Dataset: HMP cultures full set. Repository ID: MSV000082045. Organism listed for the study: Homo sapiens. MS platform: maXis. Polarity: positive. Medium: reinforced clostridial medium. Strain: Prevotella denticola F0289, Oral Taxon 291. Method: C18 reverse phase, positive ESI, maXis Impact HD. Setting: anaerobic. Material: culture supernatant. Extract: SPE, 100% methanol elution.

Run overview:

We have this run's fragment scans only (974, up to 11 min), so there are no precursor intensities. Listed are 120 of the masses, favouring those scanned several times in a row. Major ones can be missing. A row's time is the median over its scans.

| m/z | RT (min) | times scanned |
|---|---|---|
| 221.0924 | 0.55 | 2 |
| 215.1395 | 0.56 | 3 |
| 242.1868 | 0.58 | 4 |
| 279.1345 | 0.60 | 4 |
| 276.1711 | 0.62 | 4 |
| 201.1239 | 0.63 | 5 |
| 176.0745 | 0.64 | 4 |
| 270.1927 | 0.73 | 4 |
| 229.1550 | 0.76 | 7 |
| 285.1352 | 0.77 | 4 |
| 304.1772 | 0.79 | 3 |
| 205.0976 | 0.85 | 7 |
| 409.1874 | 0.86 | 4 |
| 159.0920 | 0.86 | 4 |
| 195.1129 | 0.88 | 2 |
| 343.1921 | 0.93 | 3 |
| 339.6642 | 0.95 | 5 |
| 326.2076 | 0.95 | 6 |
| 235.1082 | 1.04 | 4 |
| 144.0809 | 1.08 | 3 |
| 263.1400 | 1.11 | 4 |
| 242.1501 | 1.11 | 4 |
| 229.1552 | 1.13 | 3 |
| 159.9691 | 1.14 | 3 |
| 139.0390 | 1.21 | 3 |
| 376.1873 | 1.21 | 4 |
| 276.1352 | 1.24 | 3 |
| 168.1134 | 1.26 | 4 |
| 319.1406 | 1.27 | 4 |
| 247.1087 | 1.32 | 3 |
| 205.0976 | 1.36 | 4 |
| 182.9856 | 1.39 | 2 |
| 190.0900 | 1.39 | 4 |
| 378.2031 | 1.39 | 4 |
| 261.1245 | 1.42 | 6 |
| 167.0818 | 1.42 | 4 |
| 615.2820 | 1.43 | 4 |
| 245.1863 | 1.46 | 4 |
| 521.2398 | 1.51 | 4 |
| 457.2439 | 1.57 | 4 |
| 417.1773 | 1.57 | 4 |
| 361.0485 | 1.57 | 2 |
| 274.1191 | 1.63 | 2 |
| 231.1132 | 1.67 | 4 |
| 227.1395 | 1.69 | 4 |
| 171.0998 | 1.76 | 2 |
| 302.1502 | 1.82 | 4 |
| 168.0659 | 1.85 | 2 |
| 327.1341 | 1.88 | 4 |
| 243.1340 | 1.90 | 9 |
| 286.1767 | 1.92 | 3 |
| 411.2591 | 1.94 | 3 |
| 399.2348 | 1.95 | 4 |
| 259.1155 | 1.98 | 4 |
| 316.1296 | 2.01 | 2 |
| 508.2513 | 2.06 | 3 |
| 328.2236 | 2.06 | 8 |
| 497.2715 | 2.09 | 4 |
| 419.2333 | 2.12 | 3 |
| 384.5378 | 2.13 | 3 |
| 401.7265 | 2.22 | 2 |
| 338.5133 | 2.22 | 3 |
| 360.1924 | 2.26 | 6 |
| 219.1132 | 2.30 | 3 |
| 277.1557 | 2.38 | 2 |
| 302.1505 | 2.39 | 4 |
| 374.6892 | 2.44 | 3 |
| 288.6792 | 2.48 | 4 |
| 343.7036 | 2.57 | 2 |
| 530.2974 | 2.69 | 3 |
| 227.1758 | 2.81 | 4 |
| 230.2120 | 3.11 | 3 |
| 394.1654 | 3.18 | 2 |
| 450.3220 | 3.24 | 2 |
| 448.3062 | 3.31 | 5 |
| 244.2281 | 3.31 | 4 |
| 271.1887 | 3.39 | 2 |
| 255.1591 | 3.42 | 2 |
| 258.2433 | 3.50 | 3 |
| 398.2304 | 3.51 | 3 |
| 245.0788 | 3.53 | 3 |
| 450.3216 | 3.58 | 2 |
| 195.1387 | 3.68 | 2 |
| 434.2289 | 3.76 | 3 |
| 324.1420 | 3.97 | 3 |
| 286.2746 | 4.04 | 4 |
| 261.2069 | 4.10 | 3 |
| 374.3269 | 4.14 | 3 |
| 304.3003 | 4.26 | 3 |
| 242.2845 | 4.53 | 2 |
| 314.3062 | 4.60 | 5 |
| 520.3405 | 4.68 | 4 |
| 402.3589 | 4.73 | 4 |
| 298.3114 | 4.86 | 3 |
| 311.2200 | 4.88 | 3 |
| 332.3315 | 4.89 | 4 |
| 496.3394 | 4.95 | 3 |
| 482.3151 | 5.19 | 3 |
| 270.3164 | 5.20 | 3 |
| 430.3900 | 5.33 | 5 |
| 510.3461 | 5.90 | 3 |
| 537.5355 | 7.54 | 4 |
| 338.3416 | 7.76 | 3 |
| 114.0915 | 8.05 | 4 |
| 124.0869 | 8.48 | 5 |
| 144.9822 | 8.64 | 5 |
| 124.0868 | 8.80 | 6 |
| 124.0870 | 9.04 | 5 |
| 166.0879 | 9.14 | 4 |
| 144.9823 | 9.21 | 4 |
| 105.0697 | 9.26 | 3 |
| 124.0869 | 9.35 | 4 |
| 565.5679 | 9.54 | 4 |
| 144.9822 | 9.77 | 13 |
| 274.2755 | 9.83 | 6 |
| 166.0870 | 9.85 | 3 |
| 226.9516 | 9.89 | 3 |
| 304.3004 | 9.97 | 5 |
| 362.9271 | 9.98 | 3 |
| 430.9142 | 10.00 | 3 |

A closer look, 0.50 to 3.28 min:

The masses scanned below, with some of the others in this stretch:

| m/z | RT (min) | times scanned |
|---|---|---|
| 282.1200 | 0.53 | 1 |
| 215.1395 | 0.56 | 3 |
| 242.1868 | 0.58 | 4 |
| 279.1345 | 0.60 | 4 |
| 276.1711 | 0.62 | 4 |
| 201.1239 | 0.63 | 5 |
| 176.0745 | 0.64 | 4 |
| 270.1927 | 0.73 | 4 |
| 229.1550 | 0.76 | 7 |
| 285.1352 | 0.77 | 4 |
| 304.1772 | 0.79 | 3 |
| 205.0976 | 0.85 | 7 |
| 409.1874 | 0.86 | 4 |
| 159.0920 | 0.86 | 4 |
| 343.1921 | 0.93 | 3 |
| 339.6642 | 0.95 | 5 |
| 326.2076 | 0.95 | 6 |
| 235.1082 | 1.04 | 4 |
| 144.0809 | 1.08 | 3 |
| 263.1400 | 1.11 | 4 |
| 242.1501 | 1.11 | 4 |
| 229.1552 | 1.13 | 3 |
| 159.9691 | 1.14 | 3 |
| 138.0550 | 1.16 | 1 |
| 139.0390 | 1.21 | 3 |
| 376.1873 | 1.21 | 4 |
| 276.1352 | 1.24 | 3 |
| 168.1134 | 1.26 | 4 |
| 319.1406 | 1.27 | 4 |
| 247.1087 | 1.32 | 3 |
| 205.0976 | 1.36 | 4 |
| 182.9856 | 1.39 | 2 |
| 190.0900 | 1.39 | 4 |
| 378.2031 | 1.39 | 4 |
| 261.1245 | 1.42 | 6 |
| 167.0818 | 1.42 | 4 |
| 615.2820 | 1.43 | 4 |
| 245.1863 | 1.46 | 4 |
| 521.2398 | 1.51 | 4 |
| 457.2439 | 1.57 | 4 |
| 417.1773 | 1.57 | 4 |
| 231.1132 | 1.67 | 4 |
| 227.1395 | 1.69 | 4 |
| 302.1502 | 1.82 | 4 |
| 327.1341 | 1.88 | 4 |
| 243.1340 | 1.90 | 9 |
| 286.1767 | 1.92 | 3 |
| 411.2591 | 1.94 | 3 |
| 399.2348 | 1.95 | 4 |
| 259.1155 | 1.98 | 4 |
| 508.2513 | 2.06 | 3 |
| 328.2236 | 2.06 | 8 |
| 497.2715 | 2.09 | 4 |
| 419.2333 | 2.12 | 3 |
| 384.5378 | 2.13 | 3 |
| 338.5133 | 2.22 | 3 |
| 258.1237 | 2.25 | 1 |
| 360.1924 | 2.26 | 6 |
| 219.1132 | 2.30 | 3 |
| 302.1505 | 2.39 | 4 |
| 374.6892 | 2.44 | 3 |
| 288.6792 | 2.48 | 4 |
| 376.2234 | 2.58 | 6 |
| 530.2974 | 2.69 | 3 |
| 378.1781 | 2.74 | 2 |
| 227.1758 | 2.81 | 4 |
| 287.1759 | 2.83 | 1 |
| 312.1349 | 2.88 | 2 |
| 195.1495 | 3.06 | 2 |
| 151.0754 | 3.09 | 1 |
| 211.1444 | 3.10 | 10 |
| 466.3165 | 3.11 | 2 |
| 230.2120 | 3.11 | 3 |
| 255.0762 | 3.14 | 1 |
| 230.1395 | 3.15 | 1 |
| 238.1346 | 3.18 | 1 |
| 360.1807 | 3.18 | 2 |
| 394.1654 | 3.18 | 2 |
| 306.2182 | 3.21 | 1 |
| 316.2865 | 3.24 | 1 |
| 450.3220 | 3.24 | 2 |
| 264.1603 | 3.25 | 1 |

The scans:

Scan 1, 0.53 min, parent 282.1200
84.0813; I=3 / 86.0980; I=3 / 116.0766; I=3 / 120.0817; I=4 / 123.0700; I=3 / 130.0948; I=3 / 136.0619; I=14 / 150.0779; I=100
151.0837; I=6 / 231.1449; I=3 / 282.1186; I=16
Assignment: Ion formula C11H16N5O4+; adduct and structure open. Confidence 1.00. Likely class: Purine nucleosides.
Peak assignments: 282.1186 precursor | 150.0779 C6H8N5+ | 136.0619 C5H6N5+

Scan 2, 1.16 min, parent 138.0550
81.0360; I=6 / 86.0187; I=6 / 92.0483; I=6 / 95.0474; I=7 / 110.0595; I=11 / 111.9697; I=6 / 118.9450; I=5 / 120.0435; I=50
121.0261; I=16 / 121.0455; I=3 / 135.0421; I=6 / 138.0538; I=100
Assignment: Ion formula C7H8NO2+; adduct and structure open. Confidence 1.00.
Peak assignments: 138.0538 precursor | 120.0435 C7H6NO+ | 110.0595 C6H8NO+ | 92.0483 C6H6N+

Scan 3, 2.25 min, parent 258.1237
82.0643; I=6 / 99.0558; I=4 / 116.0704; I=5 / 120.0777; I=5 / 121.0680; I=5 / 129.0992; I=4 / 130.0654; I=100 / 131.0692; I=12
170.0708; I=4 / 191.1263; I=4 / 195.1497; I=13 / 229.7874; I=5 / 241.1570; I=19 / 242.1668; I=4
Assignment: C14H16N3O2+; most likely C14H15N3O2 as [M+H]+. No structure assigned. Confidence 0.95.
Chance of each structure for C14H15N3O2 [M+H]+: Indolemycin, CN=C1N=C(O)C(C(C)c2c[nH]c3ccccc23)O1: 24% | none of these: 76%
Peak assignments: 170.0708 C10H8N3+ | 130.0654 C9H8N+ | 116.0704 C5H10NO2+ | 99.0558 C4H7N2O+ | 82.0643 C5H8N+

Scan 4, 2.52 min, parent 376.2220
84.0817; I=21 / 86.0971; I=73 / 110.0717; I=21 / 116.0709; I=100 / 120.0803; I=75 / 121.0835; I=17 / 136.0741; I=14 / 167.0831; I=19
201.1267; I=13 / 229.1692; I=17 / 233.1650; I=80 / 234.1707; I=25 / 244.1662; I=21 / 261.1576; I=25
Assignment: C20H30N3O4+; most likely C20H29N3O4 as [M+H]+. No structure assigned. Confidence 1.00.
Chance of each structure for C20H29N3O4 [M+H]+: Phe-Ile-Pro, CCC(C)C(NC(=O)C(N)Cc1ccccc1)C(=O)N1CCCC1C(=O)O: 19% | Leu-Phe-Pro, CC(C)CC(N)C(=O)NC(Cc1ccccc1)C(=O)N1CCCC1C(=O)O: 10% | Phe-Leu-Pro, CC(C)CC(NC(=O)C(N)Cc1ccccc1)C(=O)N1CCCC1C(=O)O: 9% | Ile-Phe-Pro, CCC(C)C(N)C(=O)NC(Cc1ccccc1)C(=O)N1CCCC1C(=O)O: 5% | none of these: 57%
Peak assignments: 261.1576 C15H21N2O2+ | 233.1650 C14H21N2O+ | 229.1692 C15H21N2+ | 201.1267 C14H17O+ | 136.0741 C8H10NO+ | 120.0803 C8H10N+ | 116.0709 C5H10NO2+ | 110.0717 C5H8N3+ | 86.0971 C5H12N+ | 84.0817 C5H10N+

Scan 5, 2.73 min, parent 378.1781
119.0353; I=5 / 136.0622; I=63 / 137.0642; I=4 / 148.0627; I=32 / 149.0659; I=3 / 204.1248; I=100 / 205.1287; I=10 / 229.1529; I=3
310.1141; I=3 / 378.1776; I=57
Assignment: C17H24N5O5+; most likely C17H23N5O5 as [M+H]+. No structure assigned. Confidence 0.99.
Chance of each structure for C17H23N5O5 [M+H]+: CC(=O)OCC1OC(n2cnc3c(NCC=C(C)C)ncnc32)C(O)C1O (in silico): 18% | none of these: 82%
Peak assignments: 378.1776 precursor | 204.1248 C10H14N5+ | 148.0627 C8H8N2O+• | 136.0622 C5H6N5+ | 119.0353 C5H3N4+

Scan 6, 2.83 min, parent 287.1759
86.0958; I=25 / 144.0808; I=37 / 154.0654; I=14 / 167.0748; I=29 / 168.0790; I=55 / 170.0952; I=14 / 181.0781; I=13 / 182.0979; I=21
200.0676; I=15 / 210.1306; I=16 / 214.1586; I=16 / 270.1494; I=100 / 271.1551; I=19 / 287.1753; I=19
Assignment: C17H23N2O2+; most likely C17H22N2O2 as [M+H]+. No structure assigned. Confidence 0.82.
Peak assignments: 287.1753 precursor | 270.1494 C17H20NO2+ | 214.1586 C15H20N+ | 170.0952 C12H12N+ | 168.0790 C12H10N+ | 154.0654 C11H8N+ | 144.0808 C10H10N+ | 86.0958 C5H12N+

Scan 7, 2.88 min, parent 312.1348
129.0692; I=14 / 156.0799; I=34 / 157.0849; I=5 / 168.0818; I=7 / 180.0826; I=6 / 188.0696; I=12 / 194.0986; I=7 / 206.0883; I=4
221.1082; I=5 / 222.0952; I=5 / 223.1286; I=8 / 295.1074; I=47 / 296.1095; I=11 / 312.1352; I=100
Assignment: Ion formula C17H18N3O3+; adduct and structure open. Confidence 0.99.
Peak assignments: 312.1352 precursor | 295.1074 C17H15N2O3+ | 221.1082 C15H13N2+ | 188.0696 C11H10NO2+ | 156.0799 C11H10N+ | 129.0692 C10H9+

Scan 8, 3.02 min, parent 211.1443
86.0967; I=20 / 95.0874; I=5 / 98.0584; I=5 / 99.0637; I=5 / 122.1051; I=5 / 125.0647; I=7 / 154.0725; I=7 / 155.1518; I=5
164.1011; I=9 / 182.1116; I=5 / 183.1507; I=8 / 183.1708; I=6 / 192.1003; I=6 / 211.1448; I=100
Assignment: Ion formula C11H19N2O2+; adduct and structure open.

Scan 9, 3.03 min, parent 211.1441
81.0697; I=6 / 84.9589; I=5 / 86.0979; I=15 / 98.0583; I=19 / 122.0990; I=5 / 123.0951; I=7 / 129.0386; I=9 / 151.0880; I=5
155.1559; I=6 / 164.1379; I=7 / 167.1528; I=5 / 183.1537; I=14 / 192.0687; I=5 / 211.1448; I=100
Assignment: C11H19N2O2+; most likely C11H18N2O2 as [M+H]+. No structure assigned.

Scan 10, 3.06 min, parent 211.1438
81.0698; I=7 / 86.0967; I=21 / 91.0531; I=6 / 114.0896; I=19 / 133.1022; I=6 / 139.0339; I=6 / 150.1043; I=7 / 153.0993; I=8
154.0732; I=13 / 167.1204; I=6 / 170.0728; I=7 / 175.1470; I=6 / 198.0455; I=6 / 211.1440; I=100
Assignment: C11H19N2O2+; most likely C11H18N2O2 as [M+H]+. No structure assigned.

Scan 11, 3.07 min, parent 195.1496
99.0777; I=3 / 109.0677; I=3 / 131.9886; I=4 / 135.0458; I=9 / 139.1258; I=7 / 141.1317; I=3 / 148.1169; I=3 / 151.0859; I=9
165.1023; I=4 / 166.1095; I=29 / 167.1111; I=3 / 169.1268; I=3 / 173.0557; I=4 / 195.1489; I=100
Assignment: Ion formula probably C11H19N2O+.

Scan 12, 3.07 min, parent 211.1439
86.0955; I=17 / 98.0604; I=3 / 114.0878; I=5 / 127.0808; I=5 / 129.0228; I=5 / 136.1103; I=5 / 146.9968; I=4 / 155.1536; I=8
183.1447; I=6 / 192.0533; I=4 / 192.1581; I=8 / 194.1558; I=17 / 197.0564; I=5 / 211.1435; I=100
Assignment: C11H19N2O2+; most likely C11H18N2O2 as [M+H]+. No structure assigned.

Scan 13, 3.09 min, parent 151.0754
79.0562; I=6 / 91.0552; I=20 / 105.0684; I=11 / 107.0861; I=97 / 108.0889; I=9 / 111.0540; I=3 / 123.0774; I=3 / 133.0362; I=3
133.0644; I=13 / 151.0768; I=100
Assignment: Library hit: Hydrocinnamic acid; C9H10O2; [M+H]+; O=C(O)CCc1ccccc1. The isomer 3,4-Dimethylbenzoic acid (Cc1ccc(C(=O)O)cc1C) fits about as well.
Peak assignments: 133.0644 C9H9O+ | 107.0861 C8H11+ | 105.0684 C8H9+

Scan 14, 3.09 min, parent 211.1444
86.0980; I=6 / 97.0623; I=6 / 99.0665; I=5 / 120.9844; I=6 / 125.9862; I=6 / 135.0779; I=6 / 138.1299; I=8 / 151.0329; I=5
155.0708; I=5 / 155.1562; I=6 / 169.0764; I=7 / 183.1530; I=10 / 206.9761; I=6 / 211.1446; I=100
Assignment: Ion formula C11H19N2O2+; adduct and structure open.

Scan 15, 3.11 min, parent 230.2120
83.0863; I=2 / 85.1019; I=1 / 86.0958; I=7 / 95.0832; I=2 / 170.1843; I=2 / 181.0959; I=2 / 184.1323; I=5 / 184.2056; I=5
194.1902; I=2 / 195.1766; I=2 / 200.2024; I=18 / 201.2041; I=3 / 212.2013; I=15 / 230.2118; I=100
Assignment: Ion formula C13H28NO2+; adduct and structure open. This scan alone may not settle the call.

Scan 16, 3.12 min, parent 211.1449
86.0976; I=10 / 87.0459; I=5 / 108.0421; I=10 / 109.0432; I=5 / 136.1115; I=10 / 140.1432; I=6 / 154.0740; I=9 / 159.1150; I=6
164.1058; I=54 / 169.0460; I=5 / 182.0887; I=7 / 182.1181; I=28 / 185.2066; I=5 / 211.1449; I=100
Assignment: Ion formula probably C11H19N2O2+. Confidence 0.66.
Peak assignments: 211.1449 precursor | 182.1181 C10H16NO2+ | 164.1058 C10H14NO+ | 154.0740 C7H10N2O2+• | 140.1432 C9H18N+ | 136.1115 C9H14N+

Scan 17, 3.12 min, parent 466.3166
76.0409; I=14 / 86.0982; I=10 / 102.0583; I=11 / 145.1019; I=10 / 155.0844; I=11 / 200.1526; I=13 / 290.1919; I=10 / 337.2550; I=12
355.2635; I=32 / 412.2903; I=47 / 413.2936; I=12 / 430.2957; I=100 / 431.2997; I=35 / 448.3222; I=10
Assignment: C26H44NO6+; most likely C26H43NO6 as [M+H]+. No structure assigned. Confidence 0.77. Likely class: Steroids and steroid derivatives.
Chance of each structure for C26H43NO6 [M+H]+: glycohyocholic acid, CC(CCC(=O)NCC(=O)O)C1CCC2C3C(O)C(O)C4CC(O)CCC4(C)C3CCC12C: 15% | CC(CCC(=O)NCC(=O)O)C1CCC2C3(O)CCC4CC(O)CCC4(C)C3CC(O)C12C: 5% | none of these: 80%
Peak assignments: 430.2957 C26H40NO4+ | 355.2635 C24H35O2+ | 337.2550 C17H37O6+ | 155.0844 C12H11+ | 145.1019 C11H13+

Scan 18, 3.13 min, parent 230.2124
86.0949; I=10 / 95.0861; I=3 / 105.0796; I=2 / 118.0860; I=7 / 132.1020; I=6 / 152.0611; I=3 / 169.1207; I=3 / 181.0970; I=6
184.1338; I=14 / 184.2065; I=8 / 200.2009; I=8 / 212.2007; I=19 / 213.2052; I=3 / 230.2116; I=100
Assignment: Ion formula probably C13H28NO2+. Confidence 0.83.
Peak assignments: 230.2116 precursor | 212.2007 C13H26NO+ | 200.2009 C12H26NO+ | 184.2065 C12H26N+ | 132.1020 C6H14NO2+ | 118.0860 C5H12NO2+ | 95.0861 C7H11+ | 86.0949 C5H12N+

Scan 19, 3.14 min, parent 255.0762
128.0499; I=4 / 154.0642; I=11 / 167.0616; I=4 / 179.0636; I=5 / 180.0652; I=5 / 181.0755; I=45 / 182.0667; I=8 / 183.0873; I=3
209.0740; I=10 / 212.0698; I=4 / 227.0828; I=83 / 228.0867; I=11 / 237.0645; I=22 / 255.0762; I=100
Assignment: Ion formula C14H11N2O3+; adduct and structure open. This scan alone may not settle the call.

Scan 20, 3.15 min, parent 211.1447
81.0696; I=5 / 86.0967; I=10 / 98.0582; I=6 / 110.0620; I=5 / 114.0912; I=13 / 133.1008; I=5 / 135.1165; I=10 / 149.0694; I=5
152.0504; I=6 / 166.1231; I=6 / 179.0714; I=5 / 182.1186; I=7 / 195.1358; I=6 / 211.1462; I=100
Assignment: Tentative formulas, best first: C11H19N2O2+ 0.09. Neutral losses: CH3NO to 166.1231. Low-mass fragments fit 166.1231 C10H16NO+, 135.1165 C10H15+, 133.1008 C10H13+, 86.0967 C5H12N+, 81.0696 C6H9+. Commonly read as 86.0967 (leucine or isoleucine immonium), though other structures fit.

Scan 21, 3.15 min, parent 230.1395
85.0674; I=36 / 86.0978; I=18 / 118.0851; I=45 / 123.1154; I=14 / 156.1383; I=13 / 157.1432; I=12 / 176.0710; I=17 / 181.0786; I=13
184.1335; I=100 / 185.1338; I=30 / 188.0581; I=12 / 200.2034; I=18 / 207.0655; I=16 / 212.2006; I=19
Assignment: C11H20NO4+; most likely C11H19NO4 as [M+H]+. No structure assigned.

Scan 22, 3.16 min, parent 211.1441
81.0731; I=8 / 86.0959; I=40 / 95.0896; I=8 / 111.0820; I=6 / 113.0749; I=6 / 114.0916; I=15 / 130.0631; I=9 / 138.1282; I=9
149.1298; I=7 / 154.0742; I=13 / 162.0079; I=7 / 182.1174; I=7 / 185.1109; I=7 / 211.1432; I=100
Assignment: C11H19N2O2+; most likely C11H18N2O2 as [M+H]+. No structure assigned. Confidence 0.82.
Peak assignments: 211.1432 precursor | 182.1174 C10H16NO2+ | 154.0742 C7H10N2O2+• | 138.1282 C9H16N+ | 114.0916 C6H12NO+ | 86.0959 C5H12N+

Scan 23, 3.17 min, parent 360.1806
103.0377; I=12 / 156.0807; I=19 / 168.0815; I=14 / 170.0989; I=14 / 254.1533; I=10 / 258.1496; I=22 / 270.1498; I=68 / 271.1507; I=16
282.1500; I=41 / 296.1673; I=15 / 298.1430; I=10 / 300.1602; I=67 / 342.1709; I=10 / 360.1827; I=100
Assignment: C20H26NO5+; most likely C20H25NO5 as [M+H]+. No structure assigned. Confidence 0.95.
Peak assignments: 360.1827 precursor | 342.1709 C20H24NO4+ | 300.1602 C18H22NO3+ | 298.1430 C18H20NO3+ | 282.1500 C18H20NO2+ | 270.1498 C17H20NO2+ | 258.1496 C16H20NO2+ | 254.1533 C17H20NO+ | 168.0815 C12H10N+ | 156.0807 C11H10N+ | 103.0377 C4H7O3+

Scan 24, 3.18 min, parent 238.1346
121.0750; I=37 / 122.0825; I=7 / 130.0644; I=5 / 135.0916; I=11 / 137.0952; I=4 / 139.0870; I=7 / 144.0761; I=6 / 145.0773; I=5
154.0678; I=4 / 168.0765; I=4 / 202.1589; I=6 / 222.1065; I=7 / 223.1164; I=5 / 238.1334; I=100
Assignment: Ion formula probably C15H16N3+. The call may need more than this one scan. Confidence 0.66.
Peak assignments: 238.1334 precursor | 137.0952 C7H11N3+• | 135.0916 C8H11N2+ | 130.0644 C9H8N+ | 122.0825 C7H10N2+• | 121.0750 C7H9N2+

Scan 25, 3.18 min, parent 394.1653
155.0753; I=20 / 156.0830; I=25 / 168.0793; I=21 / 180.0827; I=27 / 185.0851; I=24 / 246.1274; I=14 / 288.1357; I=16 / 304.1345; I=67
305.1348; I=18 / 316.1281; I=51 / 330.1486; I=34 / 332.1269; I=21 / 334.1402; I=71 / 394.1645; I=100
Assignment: Ion formula probably C23H24NO5+. This scan alone may not settle the call. Confidence 0.82.
Peak assignments: 394.1645 precursor | 334.1402 C21H20NO3+ | 332.1269 C21H18NO3+ | 330.1486 C22H20NO2+ | 316.1281 C18H20O5+• | 304.1345 C20H18NO2+ | 288.1357 C20H18NO+ | 246.1274 C18H16N+ | 168.0793 C12H10N+

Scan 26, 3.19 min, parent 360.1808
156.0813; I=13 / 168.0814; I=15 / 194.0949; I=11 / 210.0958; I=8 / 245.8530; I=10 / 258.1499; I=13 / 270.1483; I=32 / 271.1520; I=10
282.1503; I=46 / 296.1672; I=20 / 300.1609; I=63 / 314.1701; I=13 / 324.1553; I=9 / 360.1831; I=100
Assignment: Neutral losses: C2H4O2 to 300.1609. Low-mass fragments fit 156.0813 C11H10N+.

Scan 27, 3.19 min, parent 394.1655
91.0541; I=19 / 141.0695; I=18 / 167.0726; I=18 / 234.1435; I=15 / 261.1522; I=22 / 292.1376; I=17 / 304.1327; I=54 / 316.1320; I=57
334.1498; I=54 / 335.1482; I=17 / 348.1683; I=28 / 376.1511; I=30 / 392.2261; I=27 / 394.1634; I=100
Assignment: Ion formula probably C23H24NO5+. This scan alone may not settle the call. Confidence 0.80.
Peak assignments: 394.1634 precursor | 376.1511 C23H22NO4+ | 335.1482 C21H21NO3+• | 316.1320 C21H18NO2+ | 304.1327 C20H18NO2+ | 261.1522 C19H19N+• | 167.0726 C12H9N+• | 141.0695 C11H9+ | 91.0541 C7H7+

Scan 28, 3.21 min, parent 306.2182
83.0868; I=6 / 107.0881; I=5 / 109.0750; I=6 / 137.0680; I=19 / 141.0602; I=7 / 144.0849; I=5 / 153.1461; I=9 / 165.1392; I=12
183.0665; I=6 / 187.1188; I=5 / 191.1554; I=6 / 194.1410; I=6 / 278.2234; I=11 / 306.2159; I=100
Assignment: Neutral losses: CO to 278.2234. Low-mass fragments fit 165.1392 C10H17N2+.

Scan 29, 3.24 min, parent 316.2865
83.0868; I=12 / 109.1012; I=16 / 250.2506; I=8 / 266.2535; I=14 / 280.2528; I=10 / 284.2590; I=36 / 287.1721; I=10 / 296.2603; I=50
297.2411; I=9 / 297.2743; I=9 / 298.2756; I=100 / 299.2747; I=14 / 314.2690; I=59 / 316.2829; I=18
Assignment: Ion formula C18H38NO3+; adduct and structure open. This scan alone may not settle the call.

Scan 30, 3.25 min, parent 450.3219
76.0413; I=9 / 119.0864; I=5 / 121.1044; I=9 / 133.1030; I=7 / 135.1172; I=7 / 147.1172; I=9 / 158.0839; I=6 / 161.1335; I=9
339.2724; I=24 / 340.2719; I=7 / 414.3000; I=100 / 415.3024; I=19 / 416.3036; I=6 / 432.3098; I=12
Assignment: Glycoursodeoxycholic acid, CC(CCC(=O)NCC(=O)O)C1CCC2C3C(O)CC4CC(O)CCC4(C)C3CCC12C or a close isomer (C26H43NO5, [M+H]+). This scan alone may not settle the call. Confidence 0.93.
Chance of each structure for C26H43NO5 [M+H]+: Glycoursodeoxycholic acid, CC(CCC(=O)NCC(=O)O)C1CCC2C3C(O)CC4CC(O)CCC4(C)C3CCC12C: 36% | glycodeoxycholic acid, CC(CCC(=O)NCC(=O)O)C1CCC2C3CCC4CC(O)CCC4(C)C3CC(O)C12C: 6% | Glycohyodeoxycholic acid, CC(CCC(=O)NCC(=O)O)C1CCC2C3CC(O)C4CC(O)CCC4(C)C3CCC12C: 5% | none of these: 53%
Peak assignments: 432.3098 C26H42NO4+ | 414.3000 C26H40NO3+ | 147.1172 C11H15+ | 135.1172 C10H15+ | 119.0864 C9H11+

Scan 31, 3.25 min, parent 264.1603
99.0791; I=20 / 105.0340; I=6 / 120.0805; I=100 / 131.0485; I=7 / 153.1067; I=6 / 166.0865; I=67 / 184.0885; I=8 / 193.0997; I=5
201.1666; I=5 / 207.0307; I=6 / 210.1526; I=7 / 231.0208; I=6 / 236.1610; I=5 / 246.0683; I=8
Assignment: [M+H]+ of C15H21NO3. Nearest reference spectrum Phe-C6:0, CCCCCC(=O)NC(Cc1ccccc1)C(=O)O; the fit is partial, so an isomer is as likely.
Peak assignments: 166.0865 C9H12NO2+ | 131.0485 C9H7O+ | 120.0805 C8H10N+ | 99.0791 C6H11O+

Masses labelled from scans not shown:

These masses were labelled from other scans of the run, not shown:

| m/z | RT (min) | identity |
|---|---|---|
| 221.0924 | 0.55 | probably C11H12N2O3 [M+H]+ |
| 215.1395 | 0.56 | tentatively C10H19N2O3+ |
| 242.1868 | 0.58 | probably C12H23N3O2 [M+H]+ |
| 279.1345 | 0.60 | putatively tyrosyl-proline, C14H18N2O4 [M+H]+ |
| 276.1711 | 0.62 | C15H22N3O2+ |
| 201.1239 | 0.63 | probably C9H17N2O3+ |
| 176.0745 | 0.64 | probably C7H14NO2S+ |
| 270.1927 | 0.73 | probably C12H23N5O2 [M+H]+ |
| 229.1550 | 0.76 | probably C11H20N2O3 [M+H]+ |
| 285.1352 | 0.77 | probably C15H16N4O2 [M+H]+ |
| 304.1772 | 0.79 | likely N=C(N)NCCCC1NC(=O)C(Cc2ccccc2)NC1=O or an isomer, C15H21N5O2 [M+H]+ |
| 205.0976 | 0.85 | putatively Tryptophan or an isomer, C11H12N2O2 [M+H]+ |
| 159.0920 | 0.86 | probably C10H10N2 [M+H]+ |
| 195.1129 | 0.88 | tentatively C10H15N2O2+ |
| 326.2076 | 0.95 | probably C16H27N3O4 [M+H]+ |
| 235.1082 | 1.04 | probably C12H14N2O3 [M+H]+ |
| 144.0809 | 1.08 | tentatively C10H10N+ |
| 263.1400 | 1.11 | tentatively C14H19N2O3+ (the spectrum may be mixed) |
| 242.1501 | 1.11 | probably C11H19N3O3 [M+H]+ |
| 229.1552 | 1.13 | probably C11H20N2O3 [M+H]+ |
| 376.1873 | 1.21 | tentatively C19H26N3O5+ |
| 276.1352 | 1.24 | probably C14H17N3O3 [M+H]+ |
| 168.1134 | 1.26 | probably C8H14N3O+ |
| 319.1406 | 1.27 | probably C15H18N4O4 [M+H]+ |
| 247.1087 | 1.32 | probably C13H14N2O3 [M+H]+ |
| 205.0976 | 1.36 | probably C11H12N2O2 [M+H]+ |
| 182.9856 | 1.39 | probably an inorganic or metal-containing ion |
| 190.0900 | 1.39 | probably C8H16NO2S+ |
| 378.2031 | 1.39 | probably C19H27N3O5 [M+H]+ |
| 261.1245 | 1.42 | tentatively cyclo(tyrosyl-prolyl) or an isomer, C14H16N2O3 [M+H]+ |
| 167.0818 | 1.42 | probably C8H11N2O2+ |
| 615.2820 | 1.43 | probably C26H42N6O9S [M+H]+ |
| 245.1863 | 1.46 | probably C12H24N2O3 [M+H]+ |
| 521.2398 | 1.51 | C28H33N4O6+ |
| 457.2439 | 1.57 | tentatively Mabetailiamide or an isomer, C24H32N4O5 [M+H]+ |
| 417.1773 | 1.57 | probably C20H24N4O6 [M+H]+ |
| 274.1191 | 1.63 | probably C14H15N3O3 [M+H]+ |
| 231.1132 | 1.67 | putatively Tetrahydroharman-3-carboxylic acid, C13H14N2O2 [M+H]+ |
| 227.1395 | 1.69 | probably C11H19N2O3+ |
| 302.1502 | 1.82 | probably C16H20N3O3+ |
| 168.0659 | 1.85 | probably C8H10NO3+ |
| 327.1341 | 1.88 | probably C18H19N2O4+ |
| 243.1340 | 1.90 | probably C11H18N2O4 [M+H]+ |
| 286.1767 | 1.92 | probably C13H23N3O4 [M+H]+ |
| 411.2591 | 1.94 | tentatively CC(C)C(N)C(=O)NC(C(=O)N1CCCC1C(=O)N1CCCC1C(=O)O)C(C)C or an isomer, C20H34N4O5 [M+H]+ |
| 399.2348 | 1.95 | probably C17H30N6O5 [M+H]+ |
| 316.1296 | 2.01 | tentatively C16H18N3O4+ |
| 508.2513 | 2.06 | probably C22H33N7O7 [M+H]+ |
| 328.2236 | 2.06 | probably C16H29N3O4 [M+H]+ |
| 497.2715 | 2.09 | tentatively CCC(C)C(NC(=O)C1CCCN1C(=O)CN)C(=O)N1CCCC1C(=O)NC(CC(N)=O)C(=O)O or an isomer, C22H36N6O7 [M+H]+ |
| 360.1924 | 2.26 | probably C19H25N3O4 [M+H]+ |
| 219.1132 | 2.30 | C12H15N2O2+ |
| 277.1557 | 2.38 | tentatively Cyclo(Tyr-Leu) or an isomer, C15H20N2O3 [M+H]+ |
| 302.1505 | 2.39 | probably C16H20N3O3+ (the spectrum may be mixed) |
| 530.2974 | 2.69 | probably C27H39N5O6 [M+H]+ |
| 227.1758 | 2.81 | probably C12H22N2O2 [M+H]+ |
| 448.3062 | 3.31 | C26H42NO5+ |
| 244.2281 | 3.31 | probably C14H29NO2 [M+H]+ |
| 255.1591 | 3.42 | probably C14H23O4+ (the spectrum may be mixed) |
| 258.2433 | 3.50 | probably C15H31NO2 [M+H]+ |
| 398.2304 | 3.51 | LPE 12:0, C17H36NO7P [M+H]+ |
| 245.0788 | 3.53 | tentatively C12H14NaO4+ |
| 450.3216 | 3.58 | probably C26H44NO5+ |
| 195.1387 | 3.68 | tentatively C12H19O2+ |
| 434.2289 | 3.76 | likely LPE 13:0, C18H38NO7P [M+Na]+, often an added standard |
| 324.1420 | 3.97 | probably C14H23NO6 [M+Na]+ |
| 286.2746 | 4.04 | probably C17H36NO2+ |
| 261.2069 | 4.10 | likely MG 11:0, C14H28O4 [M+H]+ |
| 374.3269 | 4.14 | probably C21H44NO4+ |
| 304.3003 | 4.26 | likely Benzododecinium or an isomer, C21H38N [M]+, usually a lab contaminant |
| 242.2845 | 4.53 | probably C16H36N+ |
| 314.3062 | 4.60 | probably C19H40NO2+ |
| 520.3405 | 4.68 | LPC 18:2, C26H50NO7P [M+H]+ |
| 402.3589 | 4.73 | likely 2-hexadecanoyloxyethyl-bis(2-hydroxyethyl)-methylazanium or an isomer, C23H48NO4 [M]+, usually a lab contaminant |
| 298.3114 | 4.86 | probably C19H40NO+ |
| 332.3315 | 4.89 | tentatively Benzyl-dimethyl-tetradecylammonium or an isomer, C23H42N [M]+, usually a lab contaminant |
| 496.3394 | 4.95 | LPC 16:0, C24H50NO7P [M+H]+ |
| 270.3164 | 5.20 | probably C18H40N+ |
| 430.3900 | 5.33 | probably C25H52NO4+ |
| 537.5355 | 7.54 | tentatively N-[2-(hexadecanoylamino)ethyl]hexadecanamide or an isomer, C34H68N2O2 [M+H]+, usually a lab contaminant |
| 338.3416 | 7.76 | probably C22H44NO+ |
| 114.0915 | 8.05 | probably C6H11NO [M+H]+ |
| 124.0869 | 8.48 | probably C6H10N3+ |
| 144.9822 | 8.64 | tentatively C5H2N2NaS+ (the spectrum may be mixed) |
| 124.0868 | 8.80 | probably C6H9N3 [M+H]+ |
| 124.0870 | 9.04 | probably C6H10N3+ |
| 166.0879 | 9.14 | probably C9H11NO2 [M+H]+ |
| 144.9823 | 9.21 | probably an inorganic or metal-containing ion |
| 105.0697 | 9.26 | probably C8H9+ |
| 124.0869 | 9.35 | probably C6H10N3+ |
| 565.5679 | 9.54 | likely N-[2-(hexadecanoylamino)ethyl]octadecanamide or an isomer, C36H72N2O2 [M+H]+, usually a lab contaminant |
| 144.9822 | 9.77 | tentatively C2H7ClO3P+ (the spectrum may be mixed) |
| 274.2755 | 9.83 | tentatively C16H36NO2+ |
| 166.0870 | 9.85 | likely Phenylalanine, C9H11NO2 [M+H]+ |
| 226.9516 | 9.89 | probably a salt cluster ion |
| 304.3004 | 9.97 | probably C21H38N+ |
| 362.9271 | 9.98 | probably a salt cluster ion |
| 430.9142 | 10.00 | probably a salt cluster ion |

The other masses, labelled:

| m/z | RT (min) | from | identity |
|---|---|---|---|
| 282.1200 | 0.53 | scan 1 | C11H16N5O4+ |
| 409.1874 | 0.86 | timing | probably [2M+H]+ of the molecule that gives 205.0976 (putatively Tryptophan or an isomer) |
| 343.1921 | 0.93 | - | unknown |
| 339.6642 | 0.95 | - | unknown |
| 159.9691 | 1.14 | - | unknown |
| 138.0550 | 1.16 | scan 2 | C7H8NO2+ |
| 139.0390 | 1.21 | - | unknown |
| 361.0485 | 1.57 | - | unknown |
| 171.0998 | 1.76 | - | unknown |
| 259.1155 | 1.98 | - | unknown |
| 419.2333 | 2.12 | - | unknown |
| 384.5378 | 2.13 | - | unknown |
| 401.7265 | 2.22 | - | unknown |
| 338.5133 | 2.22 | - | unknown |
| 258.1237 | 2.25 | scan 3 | probably C14H15N3O2 [M+H]+ |
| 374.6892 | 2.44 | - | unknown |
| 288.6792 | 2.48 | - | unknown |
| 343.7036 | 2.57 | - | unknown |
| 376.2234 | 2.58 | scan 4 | probably C20H29N3O4 [M+H]+ |
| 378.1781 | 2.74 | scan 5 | probably C17H23N5O5 [M+H]+ |
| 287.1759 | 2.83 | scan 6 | probably C17H22N2O2 [M+H]+ |
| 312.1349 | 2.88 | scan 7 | C17H18N3O3+ |
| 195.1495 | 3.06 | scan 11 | tentatively C11H19N2O+ |
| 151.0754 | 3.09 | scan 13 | putatively Hydrocinnamic acid or an isomer, C9H10O2 [M+H]+ |
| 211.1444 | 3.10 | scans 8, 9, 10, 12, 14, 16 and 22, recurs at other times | probably C11H18N2O2 [M+H]+ (perhaps background, or a peak's tail) |
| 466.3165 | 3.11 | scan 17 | probably C26H43NO6 [M+H]+ |
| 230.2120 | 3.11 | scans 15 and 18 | probably C13H28NO2+ |
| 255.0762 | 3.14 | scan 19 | probably C14H11N2O3+ |
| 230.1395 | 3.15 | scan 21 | probably C11H19NO4 [M+H]+ |
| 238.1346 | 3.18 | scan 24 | tentatively C15H16N3+ |
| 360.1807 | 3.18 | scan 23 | probably C20H25NO5 [M+H]+ |
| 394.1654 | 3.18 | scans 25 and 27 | tentatively C23H24NO5+ |
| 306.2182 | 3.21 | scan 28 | unknown |
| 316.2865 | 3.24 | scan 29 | probably C18H38NO3+ |
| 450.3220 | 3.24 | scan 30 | likely Glycoursodeoxycholic acid or an isomer, C26H43NO5 [M+H]+ |
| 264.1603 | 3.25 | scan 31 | tentatively Phe-C6:0 or an isomer, C15H21NO3 [M+H]+ |
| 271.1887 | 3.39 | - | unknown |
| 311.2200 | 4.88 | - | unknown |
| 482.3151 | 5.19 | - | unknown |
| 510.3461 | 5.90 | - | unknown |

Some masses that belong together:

- At 0.85 min, 2 masses probably come from one molecule, putatively Tryptophan or an isomer (C11H12N2O2): 205.0976 [M+H]+ and 409.1874 [2M+H]+.